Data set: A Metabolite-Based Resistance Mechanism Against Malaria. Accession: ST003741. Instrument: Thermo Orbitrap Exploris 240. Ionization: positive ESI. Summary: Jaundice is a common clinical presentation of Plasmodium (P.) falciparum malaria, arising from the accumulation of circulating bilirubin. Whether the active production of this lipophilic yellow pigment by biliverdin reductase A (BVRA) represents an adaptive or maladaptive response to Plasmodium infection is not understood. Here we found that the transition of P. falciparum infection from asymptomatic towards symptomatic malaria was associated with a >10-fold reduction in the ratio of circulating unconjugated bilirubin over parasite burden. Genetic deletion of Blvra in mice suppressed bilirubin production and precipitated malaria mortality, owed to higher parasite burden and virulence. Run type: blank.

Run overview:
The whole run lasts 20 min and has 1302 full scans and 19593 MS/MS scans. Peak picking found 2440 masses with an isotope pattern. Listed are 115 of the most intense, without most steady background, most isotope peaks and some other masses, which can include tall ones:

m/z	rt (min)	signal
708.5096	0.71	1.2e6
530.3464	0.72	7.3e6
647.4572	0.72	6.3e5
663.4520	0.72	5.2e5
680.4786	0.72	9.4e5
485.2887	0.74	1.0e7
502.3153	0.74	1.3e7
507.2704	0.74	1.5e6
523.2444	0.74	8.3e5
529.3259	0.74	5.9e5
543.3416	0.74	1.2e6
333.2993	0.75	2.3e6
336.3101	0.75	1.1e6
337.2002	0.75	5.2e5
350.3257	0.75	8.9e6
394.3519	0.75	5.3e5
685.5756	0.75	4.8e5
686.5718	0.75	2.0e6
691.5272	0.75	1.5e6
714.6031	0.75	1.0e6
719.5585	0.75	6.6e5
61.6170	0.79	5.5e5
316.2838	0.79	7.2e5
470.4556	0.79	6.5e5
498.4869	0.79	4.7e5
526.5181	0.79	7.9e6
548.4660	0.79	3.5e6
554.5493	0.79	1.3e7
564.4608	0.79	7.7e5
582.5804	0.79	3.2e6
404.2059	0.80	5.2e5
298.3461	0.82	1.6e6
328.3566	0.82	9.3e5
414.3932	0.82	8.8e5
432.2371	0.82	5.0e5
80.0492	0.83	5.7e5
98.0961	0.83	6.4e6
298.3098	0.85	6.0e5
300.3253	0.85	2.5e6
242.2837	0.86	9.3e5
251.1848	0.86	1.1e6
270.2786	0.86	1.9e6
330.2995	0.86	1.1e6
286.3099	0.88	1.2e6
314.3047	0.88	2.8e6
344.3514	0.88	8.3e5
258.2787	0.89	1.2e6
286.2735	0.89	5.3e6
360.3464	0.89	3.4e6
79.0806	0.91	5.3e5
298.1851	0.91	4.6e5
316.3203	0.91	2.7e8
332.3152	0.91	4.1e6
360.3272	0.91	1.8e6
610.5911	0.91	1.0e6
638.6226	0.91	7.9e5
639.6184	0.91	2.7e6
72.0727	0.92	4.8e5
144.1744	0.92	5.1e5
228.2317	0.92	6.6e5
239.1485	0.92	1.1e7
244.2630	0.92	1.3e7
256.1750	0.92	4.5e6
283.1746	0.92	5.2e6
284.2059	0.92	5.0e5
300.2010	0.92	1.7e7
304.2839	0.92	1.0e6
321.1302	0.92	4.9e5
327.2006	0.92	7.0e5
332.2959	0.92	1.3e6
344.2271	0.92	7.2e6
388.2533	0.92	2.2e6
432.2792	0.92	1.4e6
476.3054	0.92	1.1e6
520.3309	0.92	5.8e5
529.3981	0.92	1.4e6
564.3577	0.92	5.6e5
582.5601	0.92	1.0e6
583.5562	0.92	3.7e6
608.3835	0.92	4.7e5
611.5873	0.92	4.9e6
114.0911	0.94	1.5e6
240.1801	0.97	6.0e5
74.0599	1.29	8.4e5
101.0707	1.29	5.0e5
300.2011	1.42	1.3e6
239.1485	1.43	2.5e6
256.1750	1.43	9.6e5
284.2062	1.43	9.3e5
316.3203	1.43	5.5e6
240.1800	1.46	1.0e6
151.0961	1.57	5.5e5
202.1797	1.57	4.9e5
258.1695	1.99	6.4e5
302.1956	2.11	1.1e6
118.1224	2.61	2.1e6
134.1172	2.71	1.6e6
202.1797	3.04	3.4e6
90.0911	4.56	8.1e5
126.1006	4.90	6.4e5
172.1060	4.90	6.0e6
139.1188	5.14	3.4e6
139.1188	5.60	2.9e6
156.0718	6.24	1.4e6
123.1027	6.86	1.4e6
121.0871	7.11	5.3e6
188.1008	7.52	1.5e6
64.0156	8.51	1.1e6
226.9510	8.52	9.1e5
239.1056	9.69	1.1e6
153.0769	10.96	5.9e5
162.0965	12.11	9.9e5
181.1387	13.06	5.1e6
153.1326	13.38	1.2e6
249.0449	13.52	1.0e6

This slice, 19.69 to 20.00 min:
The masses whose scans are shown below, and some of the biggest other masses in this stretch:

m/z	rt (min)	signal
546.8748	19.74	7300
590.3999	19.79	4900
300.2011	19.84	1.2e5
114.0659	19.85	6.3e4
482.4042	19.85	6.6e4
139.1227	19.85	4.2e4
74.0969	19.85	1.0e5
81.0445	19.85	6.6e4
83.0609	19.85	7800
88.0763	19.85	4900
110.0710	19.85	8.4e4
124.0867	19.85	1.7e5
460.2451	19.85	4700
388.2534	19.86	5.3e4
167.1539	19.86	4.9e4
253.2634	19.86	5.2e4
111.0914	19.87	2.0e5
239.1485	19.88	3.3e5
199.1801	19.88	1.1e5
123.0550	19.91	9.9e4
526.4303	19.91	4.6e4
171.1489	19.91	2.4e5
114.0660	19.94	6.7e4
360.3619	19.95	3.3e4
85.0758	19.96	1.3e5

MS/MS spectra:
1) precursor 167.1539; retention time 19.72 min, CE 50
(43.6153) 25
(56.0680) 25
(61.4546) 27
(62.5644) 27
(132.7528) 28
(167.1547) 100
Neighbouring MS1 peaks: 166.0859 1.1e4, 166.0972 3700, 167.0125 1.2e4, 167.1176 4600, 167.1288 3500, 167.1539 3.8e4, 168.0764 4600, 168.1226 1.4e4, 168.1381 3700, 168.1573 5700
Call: Tentative composition C10H19N2+. A better scan would help confirm this. Much of the strong signal is not assigned to this ion.

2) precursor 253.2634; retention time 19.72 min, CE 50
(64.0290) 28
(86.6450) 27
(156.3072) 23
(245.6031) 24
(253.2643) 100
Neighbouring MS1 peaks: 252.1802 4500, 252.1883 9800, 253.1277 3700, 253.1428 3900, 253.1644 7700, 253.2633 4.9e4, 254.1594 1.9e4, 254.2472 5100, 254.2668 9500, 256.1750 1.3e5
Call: Tentative composition C16H33N2+. A better scan would help confirm this. Much of the strong signal is not assigned to this ion.

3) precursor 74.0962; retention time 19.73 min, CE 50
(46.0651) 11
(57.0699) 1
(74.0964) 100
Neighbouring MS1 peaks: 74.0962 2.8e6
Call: The ion is C4H12N+. Estimated probability 1.00. Likely class: Organonitrogen compounds.
Peak assignments:
- 46.0651 = C2H8N+ loss of C2H4
- 57.0699 = C4H9+ loss of NH3
- 74.0964 = C4H12N+ precursor

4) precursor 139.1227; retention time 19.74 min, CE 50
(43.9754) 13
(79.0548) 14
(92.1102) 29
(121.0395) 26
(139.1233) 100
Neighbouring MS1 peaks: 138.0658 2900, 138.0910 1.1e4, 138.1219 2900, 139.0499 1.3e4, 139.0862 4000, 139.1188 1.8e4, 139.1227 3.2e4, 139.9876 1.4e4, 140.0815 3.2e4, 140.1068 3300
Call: The ion is C8H15N2+. A better scan would help confirm this. The spectrum may be mixed.

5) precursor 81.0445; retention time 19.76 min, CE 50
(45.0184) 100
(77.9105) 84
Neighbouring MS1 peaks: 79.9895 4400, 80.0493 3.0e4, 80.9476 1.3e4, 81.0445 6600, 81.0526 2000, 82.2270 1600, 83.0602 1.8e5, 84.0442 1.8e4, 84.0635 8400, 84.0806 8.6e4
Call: The ion is C4H5N2+. A better scan would help confirm this. Much of the strong signal is not assigned to this ion. The spectrum may be mixed.

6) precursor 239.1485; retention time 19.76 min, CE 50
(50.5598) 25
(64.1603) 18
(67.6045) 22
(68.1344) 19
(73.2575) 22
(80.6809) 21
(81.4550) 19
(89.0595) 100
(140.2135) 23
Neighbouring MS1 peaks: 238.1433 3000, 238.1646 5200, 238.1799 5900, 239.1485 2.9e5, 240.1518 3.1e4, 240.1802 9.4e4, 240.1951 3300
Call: The ion is C10H23O6+. A better scan would help confirm this. Much of the strong signal is not assigned to this ion.

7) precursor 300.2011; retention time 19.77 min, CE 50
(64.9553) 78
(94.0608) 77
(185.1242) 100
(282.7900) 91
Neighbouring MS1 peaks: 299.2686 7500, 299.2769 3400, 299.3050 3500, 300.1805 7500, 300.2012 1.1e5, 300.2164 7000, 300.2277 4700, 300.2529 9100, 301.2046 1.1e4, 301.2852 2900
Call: The ion is C12H30NO7+. A better scan would help confirm this. Much of the strong signal is not assigned to this ion.

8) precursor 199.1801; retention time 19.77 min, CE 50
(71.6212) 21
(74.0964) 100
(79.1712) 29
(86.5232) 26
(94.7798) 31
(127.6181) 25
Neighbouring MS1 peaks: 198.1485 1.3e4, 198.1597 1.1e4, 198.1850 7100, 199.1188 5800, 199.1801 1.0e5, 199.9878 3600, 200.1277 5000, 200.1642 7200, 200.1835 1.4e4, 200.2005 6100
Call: The ion is C11H23N2O+. A better scan would help confirm this. Much of the strong signal is not assigned to this ion.

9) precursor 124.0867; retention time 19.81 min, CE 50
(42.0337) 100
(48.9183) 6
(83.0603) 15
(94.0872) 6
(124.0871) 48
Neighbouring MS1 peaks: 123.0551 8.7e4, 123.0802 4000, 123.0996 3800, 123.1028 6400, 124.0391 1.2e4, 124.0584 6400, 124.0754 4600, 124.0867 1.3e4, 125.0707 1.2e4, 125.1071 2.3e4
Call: [M+H]+ of C6H9N3; a weak lead is 3,3'-Iminobispropanenitrile, N#CCCNCCC#N or something close to it. Estimated probability 0.62. Likely class: Organonitrogen compounds. The spectrum may be mixed.
Peak assignments:
- 42.0337 = C2H4N+ loss of C4H6N2
- 83.0603 = C4H7N2+ loss of C2H3N
- 124.0871 = C6H10N3+ precursor
Chance of each structure for C6H9N3 [M+H]+:
- 3,3'-Iminobispropanenitrile, N#CCCNCCC#N (49%)
- 2,5-dimethylpyrimidin-4-amine, Cc1ncc(C)c(N)n1 (6%)
- something else (45%)

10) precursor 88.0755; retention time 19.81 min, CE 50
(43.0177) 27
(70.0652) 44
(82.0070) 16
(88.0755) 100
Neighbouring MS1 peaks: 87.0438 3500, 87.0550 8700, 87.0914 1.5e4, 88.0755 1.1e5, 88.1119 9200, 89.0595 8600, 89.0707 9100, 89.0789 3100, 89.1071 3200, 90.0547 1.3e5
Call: C4H10NO+; most likely C4H9NO as [M+H]+. No structure assigned. Estimated probability 0.80.
Peak assignments:
- 43.0177 = C2H3O+ loss of C2H7N
- 70.0652 = C4H8N+ loss of H2O
- 88.0755 = C4H10NO+ precursor
Chance of each structure for C4H9NO [M+H]+:
- 2-(1-Aziridinyl)ethanol, OCCN1CC1 (25%)
- 3-aminobut-3-en-2-ol, C=C(N)C(C)O (5%)
- (1-methylaziridin-2-yl)methanol, CN1CC1CO (5%)
- something else (65%)

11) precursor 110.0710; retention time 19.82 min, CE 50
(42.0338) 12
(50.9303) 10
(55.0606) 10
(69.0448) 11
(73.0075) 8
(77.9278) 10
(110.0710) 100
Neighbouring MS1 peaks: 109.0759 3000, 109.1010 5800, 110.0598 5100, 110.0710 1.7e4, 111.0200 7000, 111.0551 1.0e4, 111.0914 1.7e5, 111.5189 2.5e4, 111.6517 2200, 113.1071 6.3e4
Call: The ion is C5H8N3+.

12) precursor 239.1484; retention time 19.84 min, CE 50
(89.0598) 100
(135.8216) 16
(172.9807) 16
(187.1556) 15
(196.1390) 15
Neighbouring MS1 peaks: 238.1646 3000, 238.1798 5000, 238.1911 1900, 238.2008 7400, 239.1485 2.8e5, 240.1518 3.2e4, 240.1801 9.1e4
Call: C10H23O6+; most likely C10H22O6 as [M+H]+. No structure assigned. Estimated probability 0.73.
Peak assignments:
- 89.0598 = C4H9O2+ loss of C6H14O4
Chance of each structure for C10H22O6 [M+H]+:
- pentaethylene glycol, OCCOCCOCCOCCOCCO (32%)
- something else (68%)

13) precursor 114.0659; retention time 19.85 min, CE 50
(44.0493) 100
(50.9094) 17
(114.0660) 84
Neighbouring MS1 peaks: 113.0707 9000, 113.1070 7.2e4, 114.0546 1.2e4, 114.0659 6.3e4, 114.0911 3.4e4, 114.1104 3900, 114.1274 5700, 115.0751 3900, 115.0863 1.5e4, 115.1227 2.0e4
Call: Likely Creatinine, CN1CC(=O)NC1=N (C4H7N3O, [M+H]+). A better scan would help confirm this. Estimated probability 0.80.
Peak assignments:
- 44.0493 = C2H6N+ loss of C2H2N2O
- 114.0660 = C4H8N3O+ precursor
Chance of each structure for C4H7N3O [M+H]+:
- Creatinine, CN1CC(=O)NC1=N (80%)
- something else (20%)

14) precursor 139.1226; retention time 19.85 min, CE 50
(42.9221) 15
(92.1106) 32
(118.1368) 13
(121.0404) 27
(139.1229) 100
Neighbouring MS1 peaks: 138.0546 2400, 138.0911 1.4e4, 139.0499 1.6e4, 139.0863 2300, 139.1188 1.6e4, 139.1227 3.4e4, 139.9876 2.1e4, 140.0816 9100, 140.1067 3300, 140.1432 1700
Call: The ion is C8H15N2+. A better scan would help confirm this. The spectrum may be mixed.

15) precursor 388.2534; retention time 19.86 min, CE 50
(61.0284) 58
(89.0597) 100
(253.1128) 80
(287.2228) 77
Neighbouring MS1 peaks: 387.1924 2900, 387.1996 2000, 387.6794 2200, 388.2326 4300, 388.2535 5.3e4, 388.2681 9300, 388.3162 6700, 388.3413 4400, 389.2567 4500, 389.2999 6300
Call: Tentatively Octaethylene glycol, OCCOCCOCCOCCOCCOCCOCCOCCO (C16H34O9, [M+NH4]+). Estimated probability 0.65.
Peak assignments:
- 61.0284 = C2H5O2+
- 89.0597 = C4H9O2+
Chance of each structure for C16H34O9 [M+NH4]+:
- Octaethylene glycol, OCCOCCOCCOCCOCCOCCOCCOCCO (65%)
- something else (35%)

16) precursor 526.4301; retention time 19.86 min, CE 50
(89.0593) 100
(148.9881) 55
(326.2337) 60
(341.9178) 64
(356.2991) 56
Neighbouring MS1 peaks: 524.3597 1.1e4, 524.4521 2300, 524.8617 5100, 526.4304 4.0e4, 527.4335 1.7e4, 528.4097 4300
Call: Tentative composition C27H60NO8+. A better scan would help confirm this. Much of the strong signal is not assigned to this ion.

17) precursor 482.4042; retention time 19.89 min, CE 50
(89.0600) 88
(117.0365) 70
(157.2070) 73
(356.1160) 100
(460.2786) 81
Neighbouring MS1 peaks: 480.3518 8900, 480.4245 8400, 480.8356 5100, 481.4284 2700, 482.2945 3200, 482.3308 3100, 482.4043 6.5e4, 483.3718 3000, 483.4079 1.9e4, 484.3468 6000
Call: Tentative composition C25H56NO7+. A better scan would help confirm this. Much of the strong signal is not assigned to this ion.

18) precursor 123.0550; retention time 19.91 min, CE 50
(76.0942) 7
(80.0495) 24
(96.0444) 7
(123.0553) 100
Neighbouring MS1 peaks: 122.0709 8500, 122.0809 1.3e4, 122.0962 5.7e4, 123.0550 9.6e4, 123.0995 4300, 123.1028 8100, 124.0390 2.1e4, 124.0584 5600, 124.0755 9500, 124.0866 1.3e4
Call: C6H7N2O+; most likely C6H6N2O as [M+H]+. No structure assigned. Estimated probability 0.83.
Peak assignments:
- 80.0495 = C5H6N+ loss of HNCO
- 96.0444 = C5H6NO+ loss of HCN
- 123.0553 = C6H7N2O+ precursor
Chance of each structure for C6H6N2O [M+H]+:
- Nicotinamide, NC(=O)c1cccnc1 (32%)
- Isonicotinamide, NC(=O)c1ccncc1 (9%)
- something else (59%)

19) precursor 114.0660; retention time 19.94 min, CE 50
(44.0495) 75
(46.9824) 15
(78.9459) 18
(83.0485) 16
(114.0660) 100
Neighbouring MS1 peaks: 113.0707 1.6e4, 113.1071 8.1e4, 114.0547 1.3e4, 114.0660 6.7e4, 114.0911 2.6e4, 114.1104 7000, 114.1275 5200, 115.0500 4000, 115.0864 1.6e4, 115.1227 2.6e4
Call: C4H8N3O+; most likely C4H7N3O as [M+H]+. No structure assigned. Estimated probability 0.83.
Peak assignments:
- 44.0495 = C2H6N+ loss of C2H2N2O
- 114.0660 = C4H8N3O+ precursor
Chance of each structure for C4H7N3O [M+H]+:
- Creatinine, CN1CC(=O)NC1=N (26%)
- N-methoxy-1H-imidazol-5-amine, CONc1cnc[nH]1 (4%)
- something else (70%)

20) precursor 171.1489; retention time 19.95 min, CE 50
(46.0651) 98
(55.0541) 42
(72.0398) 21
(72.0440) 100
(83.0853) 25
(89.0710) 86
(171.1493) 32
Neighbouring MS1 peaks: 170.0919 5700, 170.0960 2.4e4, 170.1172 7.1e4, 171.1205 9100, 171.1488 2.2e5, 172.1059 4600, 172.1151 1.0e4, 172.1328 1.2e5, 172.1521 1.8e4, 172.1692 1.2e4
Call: Likely 3-Cyclohexyl-1,1-dimethylurea, CN(C)C(=O)NC1CCCCC1 (C9H18N2O, [M+H]+). Estimated probability 0.88. Likely class: Organic carbonic acids and derivatives.
Peak assignments:
- 46.0651 = C2H8N+ loss of C7H11NO
- 55.0541 = C4H7+ loss of C5H12N2O
- 72.0440 = C3H6NO+ loss of C6H13N
- 83.0853 = C6H11+ loss of C3H8N2O
- 89.0710 = C3H9N2O+ loss of C6H10
- 171.1493 = C9H19N2O+ precursor
Chance of each structure for C9H18N2O [M+H]+:
- 3-Cyclohexyl-1,1-dimethylurea, CN(C)C(=O)NC1CCCCC1 (88%)
- something else (12%)

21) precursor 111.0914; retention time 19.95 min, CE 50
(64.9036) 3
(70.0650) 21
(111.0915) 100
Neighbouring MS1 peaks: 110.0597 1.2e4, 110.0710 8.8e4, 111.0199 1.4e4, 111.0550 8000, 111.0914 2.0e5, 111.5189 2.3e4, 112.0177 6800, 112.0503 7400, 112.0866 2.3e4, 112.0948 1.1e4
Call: The ion is C6H11N2+. A better scan would help confirm this. Estimated probability 0.97.
Peak assignments:
- 70.0650 = C4H8N+ loss of C2H3N
- 111.0915 = C6H11N2+ precursor

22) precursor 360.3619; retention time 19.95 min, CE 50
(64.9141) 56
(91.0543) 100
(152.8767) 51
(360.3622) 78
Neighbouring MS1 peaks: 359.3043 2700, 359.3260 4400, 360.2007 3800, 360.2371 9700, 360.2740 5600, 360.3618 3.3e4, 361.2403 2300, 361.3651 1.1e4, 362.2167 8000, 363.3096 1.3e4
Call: Tentative composition C25H46N+.

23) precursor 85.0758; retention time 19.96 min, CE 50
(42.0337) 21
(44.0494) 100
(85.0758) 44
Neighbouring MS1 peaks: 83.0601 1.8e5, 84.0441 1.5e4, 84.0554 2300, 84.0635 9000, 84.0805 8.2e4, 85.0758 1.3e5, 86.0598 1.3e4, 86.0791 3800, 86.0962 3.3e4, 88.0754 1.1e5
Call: Tentative composition C4H9N2+. Estimated probability 0.76.
Peak assignments:
- 42.0337 = C2H4N+ loss of C2H5N
- 44.0494 = C2H6N+ loss of C2H3N
- 85.0758 = C4H9N2+ precursor

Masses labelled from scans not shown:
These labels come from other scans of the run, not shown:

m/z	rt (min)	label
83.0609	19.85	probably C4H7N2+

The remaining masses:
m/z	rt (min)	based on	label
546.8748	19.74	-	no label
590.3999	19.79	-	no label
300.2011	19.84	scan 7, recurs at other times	probably C12H30NO7+ (the spectrum may be mixed) (perhaps background, or a peak's tail)
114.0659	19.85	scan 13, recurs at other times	likely Creatinine, C4H7N3O [M+H]+ (perhaps background, or a peak's tail)
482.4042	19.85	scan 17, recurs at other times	tentatively C25H56NO7+ (the spectrum may be mixed) (perhaps background, or a peak's tail)
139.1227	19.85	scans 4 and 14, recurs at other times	probably C8H15N2+ (the spectrum may be mixed) (perhaps background, or a peak's tail)
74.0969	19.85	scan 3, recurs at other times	C4H12N+ (perhaps background, or a peak's tail)
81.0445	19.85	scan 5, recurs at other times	probably C4H5N2+ (the spectrum may be mixed) (perhaps background, or a peak's tail)
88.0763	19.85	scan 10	probably C4H9NO [M+H]+
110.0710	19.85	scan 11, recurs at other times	probably C5H8N3+ (perhaps background, or a peak's tail)
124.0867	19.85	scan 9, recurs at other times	tentatively 3,3'-Iminobispropanenitrile or an isomer, C6H9N3 [M+H]+ (the spectrum may be mixed) (perhaps background, or a peak's tail)
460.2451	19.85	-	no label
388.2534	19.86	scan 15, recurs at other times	tentatively Octaethylene glycol, C16H34O9 [M+NH4]+, usually a lab contaminant (perhaps background, or a peak's tail)
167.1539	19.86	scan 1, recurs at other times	tentatively C10H19N2+ (the spectrum may be mixed) (perhaps background, or a peak's tail)
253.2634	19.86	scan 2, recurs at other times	tentatively C16H33N2+ (the spectrum may be mixed) (perhaps background, or a peak's tail)
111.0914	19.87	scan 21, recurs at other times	probably C6H11N2+ (perhaps background, or a peak's tail)
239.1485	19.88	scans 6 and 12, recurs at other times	probably C10H22O6 [M+H]+ (perhaps background, or a peak's tail)
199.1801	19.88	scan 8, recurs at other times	probably C11H23N2O+ (the spectrum may be mixed) (perhaps background, or a peak's tail)
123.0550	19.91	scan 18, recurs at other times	probably C6H6N2O [M+H]+ (perhaps background, or a peak's tail)
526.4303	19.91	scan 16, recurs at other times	tentatively C27H60NO8+ (the spectrum may be mixed) (perhaps background, or a peak's tail)
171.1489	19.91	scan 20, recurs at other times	likely 3-Cyclohexyl-1,1-dimethylurea, C9H18N2O [M+H]+ (perhaps background, or a peak's tail)
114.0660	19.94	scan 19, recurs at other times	probably C4H7N3O [M+H]+ (perhaps background, or a peak's tail)
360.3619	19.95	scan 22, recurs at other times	tentatively C25H46N+ (perhaps background, or a peak's tail)
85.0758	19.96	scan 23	tentatively C4H9N2+